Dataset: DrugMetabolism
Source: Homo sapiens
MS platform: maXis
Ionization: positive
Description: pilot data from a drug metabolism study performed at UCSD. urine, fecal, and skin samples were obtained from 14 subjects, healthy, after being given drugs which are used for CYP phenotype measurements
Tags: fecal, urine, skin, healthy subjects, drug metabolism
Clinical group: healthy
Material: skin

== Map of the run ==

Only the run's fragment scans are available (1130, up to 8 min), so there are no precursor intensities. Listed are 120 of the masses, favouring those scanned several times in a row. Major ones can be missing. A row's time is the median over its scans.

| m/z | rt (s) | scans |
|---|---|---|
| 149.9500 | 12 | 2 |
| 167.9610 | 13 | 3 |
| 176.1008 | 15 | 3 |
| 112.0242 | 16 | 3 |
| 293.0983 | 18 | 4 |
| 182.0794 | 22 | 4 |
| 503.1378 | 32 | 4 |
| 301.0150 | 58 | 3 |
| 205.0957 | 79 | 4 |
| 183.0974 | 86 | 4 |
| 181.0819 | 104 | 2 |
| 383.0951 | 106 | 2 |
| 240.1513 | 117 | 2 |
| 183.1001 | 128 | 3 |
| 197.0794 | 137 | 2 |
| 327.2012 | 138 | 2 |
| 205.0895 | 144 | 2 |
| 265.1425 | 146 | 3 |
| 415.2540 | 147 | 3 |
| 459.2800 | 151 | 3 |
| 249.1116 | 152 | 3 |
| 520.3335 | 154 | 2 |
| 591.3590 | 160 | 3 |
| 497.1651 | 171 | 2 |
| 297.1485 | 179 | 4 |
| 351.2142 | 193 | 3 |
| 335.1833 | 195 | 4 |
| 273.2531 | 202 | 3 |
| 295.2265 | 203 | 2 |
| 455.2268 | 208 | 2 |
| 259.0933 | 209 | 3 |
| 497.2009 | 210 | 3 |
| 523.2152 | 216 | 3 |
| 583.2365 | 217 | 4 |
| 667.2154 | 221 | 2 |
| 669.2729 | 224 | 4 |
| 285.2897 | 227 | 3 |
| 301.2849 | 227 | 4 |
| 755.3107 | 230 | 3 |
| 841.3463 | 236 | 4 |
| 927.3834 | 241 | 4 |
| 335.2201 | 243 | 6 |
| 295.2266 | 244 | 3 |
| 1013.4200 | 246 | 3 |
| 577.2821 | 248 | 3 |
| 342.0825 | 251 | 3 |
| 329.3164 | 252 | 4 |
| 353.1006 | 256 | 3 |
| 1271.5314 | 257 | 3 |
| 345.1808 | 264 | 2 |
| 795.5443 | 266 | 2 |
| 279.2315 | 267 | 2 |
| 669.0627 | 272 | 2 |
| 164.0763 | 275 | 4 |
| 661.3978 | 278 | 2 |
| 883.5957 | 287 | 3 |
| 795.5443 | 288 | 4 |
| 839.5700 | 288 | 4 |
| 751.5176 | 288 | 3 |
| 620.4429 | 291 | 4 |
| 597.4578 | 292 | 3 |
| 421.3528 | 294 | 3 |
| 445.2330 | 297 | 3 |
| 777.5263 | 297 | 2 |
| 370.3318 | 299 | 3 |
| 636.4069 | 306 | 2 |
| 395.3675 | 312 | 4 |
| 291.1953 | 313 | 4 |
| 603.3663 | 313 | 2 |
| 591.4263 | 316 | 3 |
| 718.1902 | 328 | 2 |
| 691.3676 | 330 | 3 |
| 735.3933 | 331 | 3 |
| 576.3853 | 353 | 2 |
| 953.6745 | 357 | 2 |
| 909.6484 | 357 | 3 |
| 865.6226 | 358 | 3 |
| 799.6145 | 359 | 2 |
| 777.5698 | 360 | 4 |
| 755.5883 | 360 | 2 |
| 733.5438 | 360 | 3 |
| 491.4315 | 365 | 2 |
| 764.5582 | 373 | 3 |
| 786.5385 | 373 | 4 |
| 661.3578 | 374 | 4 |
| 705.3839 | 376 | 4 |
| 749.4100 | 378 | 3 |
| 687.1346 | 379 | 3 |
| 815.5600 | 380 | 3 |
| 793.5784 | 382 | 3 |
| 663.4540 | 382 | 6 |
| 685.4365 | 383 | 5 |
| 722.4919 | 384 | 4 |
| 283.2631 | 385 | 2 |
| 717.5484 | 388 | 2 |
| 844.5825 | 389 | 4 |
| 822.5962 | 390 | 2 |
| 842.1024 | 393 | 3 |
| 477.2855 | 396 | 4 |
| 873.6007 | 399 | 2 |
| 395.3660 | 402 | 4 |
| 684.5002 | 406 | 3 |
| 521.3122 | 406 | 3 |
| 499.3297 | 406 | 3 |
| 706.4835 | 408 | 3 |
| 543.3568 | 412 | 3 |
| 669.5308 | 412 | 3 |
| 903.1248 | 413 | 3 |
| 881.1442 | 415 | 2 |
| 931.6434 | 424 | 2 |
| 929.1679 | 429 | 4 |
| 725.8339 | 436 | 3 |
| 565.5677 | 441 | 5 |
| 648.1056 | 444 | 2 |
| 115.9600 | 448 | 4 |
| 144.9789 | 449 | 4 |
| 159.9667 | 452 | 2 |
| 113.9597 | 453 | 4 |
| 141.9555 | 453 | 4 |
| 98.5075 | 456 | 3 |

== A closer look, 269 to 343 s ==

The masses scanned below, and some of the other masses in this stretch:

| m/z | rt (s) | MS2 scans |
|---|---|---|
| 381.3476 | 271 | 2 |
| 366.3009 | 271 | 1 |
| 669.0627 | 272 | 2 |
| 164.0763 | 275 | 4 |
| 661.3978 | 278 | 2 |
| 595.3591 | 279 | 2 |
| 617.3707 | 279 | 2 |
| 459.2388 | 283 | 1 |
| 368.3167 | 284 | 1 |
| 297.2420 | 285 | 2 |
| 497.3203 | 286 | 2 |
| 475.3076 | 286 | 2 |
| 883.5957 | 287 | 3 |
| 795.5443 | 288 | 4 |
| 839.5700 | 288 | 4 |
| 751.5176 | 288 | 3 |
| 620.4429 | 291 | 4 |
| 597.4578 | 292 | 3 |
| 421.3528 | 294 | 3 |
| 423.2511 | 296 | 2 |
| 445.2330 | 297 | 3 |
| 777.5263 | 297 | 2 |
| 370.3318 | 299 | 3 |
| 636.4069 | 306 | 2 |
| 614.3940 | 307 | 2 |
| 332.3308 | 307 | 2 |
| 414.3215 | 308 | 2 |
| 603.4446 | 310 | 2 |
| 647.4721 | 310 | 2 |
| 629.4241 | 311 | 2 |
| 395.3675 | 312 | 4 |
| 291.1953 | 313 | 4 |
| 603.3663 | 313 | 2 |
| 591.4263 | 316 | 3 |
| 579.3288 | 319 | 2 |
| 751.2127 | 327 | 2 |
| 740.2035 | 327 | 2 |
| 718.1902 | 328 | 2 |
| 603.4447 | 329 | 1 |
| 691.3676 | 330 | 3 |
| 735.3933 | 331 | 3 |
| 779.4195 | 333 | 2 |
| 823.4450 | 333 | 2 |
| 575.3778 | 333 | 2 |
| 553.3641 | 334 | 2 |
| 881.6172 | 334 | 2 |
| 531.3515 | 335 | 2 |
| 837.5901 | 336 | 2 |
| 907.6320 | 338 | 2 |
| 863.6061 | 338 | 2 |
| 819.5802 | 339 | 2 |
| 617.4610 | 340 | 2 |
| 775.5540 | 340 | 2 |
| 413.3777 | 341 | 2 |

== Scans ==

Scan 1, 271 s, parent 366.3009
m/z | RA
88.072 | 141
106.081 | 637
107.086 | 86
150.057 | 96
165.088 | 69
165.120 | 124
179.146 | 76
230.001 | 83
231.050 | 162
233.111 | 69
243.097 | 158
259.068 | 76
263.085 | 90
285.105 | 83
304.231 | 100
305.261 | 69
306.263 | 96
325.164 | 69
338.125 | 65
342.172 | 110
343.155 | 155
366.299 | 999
Tentative composition C22H40NO3+.

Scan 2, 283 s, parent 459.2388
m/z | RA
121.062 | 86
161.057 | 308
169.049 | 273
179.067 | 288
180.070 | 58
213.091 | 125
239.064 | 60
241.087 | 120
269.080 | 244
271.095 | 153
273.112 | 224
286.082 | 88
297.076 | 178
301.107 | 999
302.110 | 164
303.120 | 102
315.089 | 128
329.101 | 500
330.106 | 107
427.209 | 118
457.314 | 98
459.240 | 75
Precursor loses CH4O to 427.209. Tentative composition C26H35O7+.

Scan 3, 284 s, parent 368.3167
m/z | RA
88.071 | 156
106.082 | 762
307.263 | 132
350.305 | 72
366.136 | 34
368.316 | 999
Tentative composition C22H42NO3+.

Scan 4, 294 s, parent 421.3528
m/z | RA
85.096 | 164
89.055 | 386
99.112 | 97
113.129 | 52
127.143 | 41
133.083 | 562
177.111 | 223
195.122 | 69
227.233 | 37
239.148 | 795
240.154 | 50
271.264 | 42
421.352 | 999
Ion formula C23H49O6+; adduct and structure open. This scan alone may not settle the call.

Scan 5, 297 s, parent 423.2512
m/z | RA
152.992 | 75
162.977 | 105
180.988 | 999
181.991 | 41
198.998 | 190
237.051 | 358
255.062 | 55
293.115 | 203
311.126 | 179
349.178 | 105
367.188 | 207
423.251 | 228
Precursor loses C4H8 to 367.188. Likely dibutyl 2-dibutoxyphosphorylbutanedioate, CCCCOC(=O)CC(C(=O)OCCCC)P(=O)(OCCCC)OCCCC (C20H39O7P, [M+H]+).
Ranked candidates for C20H39O7P [M+H]+: dibutyl 2-dibutoxyphosphorylbutanedioate, CCCCOC(=O)CC(C(=O)OCCCC)P(=O)(OCCCC)OCCCC: 0.76 | not listed: 0.24

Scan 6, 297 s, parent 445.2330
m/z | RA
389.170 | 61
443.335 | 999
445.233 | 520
Comes out with scan 5, and the two masses fit one molecule, C20H39O7P, as [M+H]+ there and [M+Na]+ here. The ion is then C20H39NaO7P+.

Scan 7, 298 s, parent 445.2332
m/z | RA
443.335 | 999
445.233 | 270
Comes out with scan 5, and together they fit one molecule, C20H39O7P, as [M+H]+ there and [M+Na]+ here. The ion is then C20H39NaO7P+.

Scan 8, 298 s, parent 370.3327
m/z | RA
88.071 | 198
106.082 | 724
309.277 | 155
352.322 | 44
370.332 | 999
Ion formula C22H44NO3+; adduct and structure open. This scan alone may not settle the call.

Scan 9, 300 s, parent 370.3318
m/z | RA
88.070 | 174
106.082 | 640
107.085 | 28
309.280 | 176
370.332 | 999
Ion formula C22H44NO3+; adduct and structure open. This scan alone may not settle the call.

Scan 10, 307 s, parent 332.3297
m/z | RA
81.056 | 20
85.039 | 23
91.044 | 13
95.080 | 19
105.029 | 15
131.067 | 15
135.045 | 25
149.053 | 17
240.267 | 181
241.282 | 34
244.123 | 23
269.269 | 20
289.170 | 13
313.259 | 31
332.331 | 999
[M]+ of C23H42N; probably Benzyl-dimethyl-tetradecylammonium, CCCCCCCCCCCCCC[N+](C)(C)Cc1ccccc1 or a near isomer. Class: Benzene and substituted derivatives.
Ranked candidates for C23H42N [M]+: Benzyl-dimethyl-tetradecylammonium, CCCCCCCCCCCCCC[N+](C)(C)Cc1ccccc1: 0.42 | not listed: 0.58

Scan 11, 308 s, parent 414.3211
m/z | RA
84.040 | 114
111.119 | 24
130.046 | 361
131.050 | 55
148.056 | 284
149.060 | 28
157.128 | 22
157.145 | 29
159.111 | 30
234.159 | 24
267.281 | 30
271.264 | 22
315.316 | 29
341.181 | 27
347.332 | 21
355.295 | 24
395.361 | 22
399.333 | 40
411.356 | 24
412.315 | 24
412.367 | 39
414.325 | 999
Ion formula C23H44NO5+; adduct and structure open.

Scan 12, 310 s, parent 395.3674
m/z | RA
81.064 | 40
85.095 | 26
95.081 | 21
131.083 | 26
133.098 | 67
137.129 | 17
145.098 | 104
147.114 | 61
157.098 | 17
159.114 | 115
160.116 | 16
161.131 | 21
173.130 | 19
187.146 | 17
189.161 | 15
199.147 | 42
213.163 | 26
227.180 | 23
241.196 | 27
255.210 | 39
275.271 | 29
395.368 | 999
Tentative composition C29H47+. This scan alone may not settle the call.

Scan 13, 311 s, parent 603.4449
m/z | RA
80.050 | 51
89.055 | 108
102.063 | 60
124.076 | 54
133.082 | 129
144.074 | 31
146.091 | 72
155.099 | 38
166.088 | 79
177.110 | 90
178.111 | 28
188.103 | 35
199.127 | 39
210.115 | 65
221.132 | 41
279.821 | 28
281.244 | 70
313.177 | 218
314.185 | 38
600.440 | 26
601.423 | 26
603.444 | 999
Tentative composition C31H64NaO9+. The call may need more than this one scan.

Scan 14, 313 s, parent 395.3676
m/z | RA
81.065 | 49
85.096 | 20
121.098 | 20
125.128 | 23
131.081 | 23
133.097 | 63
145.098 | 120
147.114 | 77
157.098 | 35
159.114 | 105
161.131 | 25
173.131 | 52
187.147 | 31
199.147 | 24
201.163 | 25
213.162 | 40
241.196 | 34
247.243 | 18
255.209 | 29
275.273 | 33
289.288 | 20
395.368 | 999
Tentative composition C29H47+. This scan alone may not settle the call.

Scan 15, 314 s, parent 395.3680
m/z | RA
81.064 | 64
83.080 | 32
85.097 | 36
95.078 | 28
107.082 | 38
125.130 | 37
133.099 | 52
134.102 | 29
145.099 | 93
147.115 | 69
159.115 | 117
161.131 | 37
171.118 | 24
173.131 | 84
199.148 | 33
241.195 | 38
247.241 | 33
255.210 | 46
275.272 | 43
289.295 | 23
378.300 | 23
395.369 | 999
Tentative composition C29H47+.
Ranked candidates: Ikshusterol, CCC(CCC(C)C1CCC2C3C(O)C=C4CC(O)CCC4(C)C3CCC12C)C(C)C as [M+H-2H2O]+: 0.14 | CCC(C=CC(C)C1CCC2C3CCC4=CC=CCC4(C)C3CCC12C)C(C)C as [M+H]+: 0.05 | Stigmast-4-ene-3,6-diol, CCC(CCC(C)C1CCC2C3CC(O)C4=CC(O)CCC4(C)C3CCC12C)C(C)C as [M+H-2H2O]+: 0.05 | not listed: 0.76

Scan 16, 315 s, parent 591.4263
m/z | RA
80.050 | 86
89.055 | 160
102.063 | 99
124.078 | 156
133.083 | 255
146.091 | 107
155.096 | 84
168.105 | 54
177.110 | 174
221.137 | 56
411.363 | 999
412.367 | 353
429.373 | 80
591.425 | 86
Precursor loses C6H12O6 to 411.363. Tentative composition C35H59O7+.

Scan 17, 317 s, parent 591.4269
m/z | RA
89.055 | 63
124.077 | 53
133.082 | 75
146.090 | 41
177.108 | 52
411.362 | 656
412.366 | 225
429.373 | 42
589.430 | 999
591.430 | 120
Precursor loses C6H12O6 to 411.362. Tentative composition C35H59O7+.

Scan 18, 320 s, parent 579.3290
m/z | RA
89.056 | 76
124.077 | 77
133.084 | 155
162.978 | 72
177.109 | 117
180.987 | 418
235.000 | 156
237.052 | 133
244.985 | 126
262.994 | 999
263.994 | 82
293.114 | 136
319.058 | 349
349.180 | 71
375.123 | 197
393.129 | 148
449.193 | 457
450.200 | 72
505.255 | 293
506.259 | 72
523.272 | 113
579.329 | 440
Tentative composition C28H52O10P+.

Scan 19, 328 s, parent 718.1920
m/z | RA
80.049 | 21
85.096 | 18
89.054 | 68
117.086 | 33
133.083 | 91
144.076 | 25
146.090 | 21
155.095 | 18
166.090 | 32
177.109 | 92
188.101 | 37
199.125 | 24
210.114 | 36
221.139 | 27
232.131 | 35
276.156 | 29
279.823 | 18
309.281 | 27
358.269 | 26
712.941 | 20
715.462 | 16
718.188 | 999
Fragments with one fitting formula: 146.090 C5H12N3O2+, 80.049 C5H6N+.

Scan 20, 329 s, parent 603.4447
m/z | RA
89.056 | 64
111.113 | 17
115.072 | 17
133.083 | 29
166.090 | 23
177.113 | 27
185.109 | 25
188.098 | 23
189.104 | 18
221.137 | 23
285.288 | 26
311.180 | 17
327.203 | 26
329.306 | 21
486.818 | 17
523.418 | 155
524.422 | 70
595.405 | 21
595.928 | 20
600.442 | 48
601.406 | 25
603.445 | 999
Ion formula C31H64NaO9+; adduct and structure open. Another ion of the same compound would help confirm this.

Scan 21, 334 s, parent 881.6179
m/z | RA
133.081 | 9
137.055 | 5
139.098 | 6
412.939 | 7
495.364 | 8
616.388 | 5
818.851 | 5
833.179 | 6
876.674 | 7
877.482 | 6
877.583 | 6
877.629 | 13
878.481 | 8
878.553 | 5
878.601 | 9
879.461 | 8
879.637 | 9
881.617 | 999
Tentative composition C44H90NaO15+. Another ion of the same compound would help confirm this.

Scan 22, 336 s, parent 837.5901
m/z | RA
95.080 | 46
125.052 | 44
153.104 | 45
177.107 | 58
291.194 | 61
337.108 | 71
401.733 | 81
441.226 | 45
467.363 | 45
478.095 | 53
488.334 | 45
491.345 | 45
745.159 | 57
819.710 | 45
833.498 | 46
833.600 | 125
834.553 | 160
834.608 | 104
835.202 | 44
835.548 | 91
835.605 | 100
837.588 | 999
Tentative composition C42H86NaO14+. Another ion of the same compound would help confirm this.

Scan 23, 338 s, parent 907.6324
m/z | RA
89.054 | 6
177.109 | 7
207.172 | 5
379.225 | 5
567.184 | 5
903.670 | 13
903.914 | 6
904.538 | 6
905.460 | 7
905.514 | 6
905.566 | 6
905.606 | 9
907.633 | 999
Tentative composition C46H92NaO15+. Another ion of the same compound would help confirm this.

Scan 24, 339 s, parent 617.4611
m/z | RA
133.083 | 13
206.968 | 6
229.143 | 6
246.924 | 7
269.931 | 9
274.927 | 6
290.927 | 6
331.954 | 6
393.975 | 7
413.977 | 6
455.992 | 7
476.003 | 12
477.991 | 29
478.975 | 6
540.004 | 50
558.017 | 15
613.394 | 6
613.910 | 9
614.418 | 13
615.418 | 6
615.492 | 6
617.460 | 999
Ion formula C32H66NaO9+; adduct and structure open. Another ion of the same compound would help confirm this.

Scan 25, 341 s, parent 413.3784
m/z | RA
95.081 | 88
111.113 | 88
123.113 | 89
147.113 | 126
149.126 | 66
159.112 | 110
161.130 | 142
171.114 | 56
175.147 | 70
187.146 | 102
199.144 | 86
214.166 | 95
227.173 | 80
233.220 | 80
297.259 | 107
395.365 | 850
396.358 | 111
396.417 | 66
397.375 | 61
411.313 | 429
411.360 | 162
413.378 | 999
Precursor loses H2O to 395.365. Tentative composition C29H49O+.

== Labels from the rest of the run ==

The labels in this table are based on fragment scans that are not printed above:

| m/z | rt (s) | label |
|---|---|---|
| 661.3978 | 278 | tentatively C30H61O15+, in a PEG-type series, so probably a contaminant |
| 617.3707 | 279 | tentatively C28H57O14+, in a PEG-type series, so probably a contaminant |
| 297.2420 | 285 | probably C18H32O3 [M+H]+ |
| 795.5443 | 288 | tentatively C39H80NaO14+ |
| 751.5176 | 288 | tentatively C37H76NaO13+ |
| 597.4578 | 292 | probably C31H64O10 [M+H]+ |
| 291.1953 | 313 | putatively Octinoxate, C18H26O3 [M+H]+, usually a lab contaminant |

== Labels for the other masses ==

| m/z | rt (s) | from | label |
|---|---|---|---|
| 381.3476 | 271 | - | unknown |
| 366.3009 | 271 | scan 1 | tentatively C22H40NO3+ |
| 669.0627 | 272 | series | likely an ethoxylated polymer, in a series 44.026 Da apart in neutral mass |
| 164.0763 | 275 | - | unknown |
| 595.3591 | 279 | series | likely an ethoxylated polymer, in a series 44.026 Da apart in neutral mass |
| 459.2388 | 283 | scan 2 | tentatively C26H35O7+ |
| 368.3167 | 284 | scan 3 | tentatively C22H42NO3+ |
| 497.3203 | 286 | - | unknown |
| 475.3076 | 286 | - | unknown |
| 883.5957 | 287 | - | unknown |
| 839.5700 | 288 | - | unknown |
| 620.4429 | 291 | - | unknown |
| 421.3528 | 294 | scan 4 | probably C23H49O6+ |
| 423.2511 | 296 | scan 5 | likely dibutyl 2-dibutoxyphosphorylbutanedioate, C20H39O7P [M+H]+, usually a lab contaminant |
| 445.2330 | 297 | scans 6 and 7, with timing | probably [M+Na]+ of the molecule that gives 423.2511 (likely dibutyl 2-dibutoxyphosphorylbutanedioate), usually a lab contaminant |
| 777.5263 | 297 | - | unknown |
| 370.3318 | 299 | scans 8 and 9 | probably C22H44NO3+ |
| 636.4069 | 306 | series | likely an ethoxylated polymer, in a series 44.026 Da apart in neutral mass |
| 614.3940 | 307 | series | likely an ethoxylated polymer, in a series 44.026 Da apart in neutral mass |
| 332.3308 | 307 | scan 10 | likely Benzyl-dimethyl-tetradecylammonium or an isomer, C23H42N [M]+, usually a lab contaminant |
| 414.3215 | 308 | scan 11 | probably C23H44NO5+ |
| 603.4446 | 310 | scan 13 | tentatively C31H64NaO9+ |
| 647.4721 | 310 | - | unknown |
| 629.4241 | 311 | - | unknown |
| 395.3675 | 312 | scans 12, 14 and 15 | tentatively C29H47+ |
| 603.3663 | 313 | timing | probably [2M+Na]+ of the molecule that gives 291.1953 (putatively Octinoxate), usually a lab contaminant |
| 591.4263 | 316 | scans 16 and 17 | tentatively C35H59O7+ |
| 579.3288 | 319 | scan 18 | tentatively C28H52O10P+ |
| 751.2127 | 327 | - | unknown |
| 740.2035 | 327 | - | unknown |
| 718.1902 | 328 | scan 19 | unknown |
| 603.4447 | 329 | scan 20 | probably C31H64NaO9+ |
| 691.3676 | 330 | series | likely an ethoxylated polymer, in a series 44.026 Da apart in neutral mass |
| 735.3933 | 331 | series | likely an ethoxylated polymer, in a series 44.026 Da apart in neutral mass |
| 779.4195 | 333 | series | likely an ethoxylated polymer, in a series 44.026 Da apart in neutral mass |
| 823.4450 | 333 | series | likely an ethoxylated polymer, in a series 44.026 Da apart in neutral mass |
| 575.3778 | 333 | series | likely an ethoxylated polymer, in a series 44.026 Da apart in neutral mass |
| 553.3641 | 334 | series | likely an ethoxylated polymer, in a series 44.026 Da apart in neutral mass |
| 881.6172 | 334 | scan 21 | tentatively C44H90NaO15+ |
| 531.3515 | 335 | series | likely an ethoxylated polymer, in a series 44.026 Da apart in neutral mass |
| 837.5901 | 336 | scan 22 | tentatively C42H86NaO14+ |
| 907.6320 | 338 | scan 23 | tentatively C46H92NaO15+ |
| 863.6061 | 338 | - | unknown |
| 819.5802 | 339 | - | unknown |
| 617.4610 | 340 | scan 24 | probably C32H66NaO9+ |
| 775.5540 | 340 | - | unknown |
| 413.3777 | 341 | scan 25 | tentatively C29H49O+ |

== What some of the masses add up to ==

- At 296 s, 2 masses probably come from one molecule, likely dibutyl 2-dibutoxyphosphorylbutanedioate (C20H39O7P), usually a lab contaminant: 423.2511 [M+H]+ and 445.2330 [M+Na]+.
- At 313 s, 2 masses probably come from one molecule, putatively Octinoxate (C18H26O3), usually a lab contaminant: 291.1953 [M+H]+ and 603.3663 [2M+Na]+.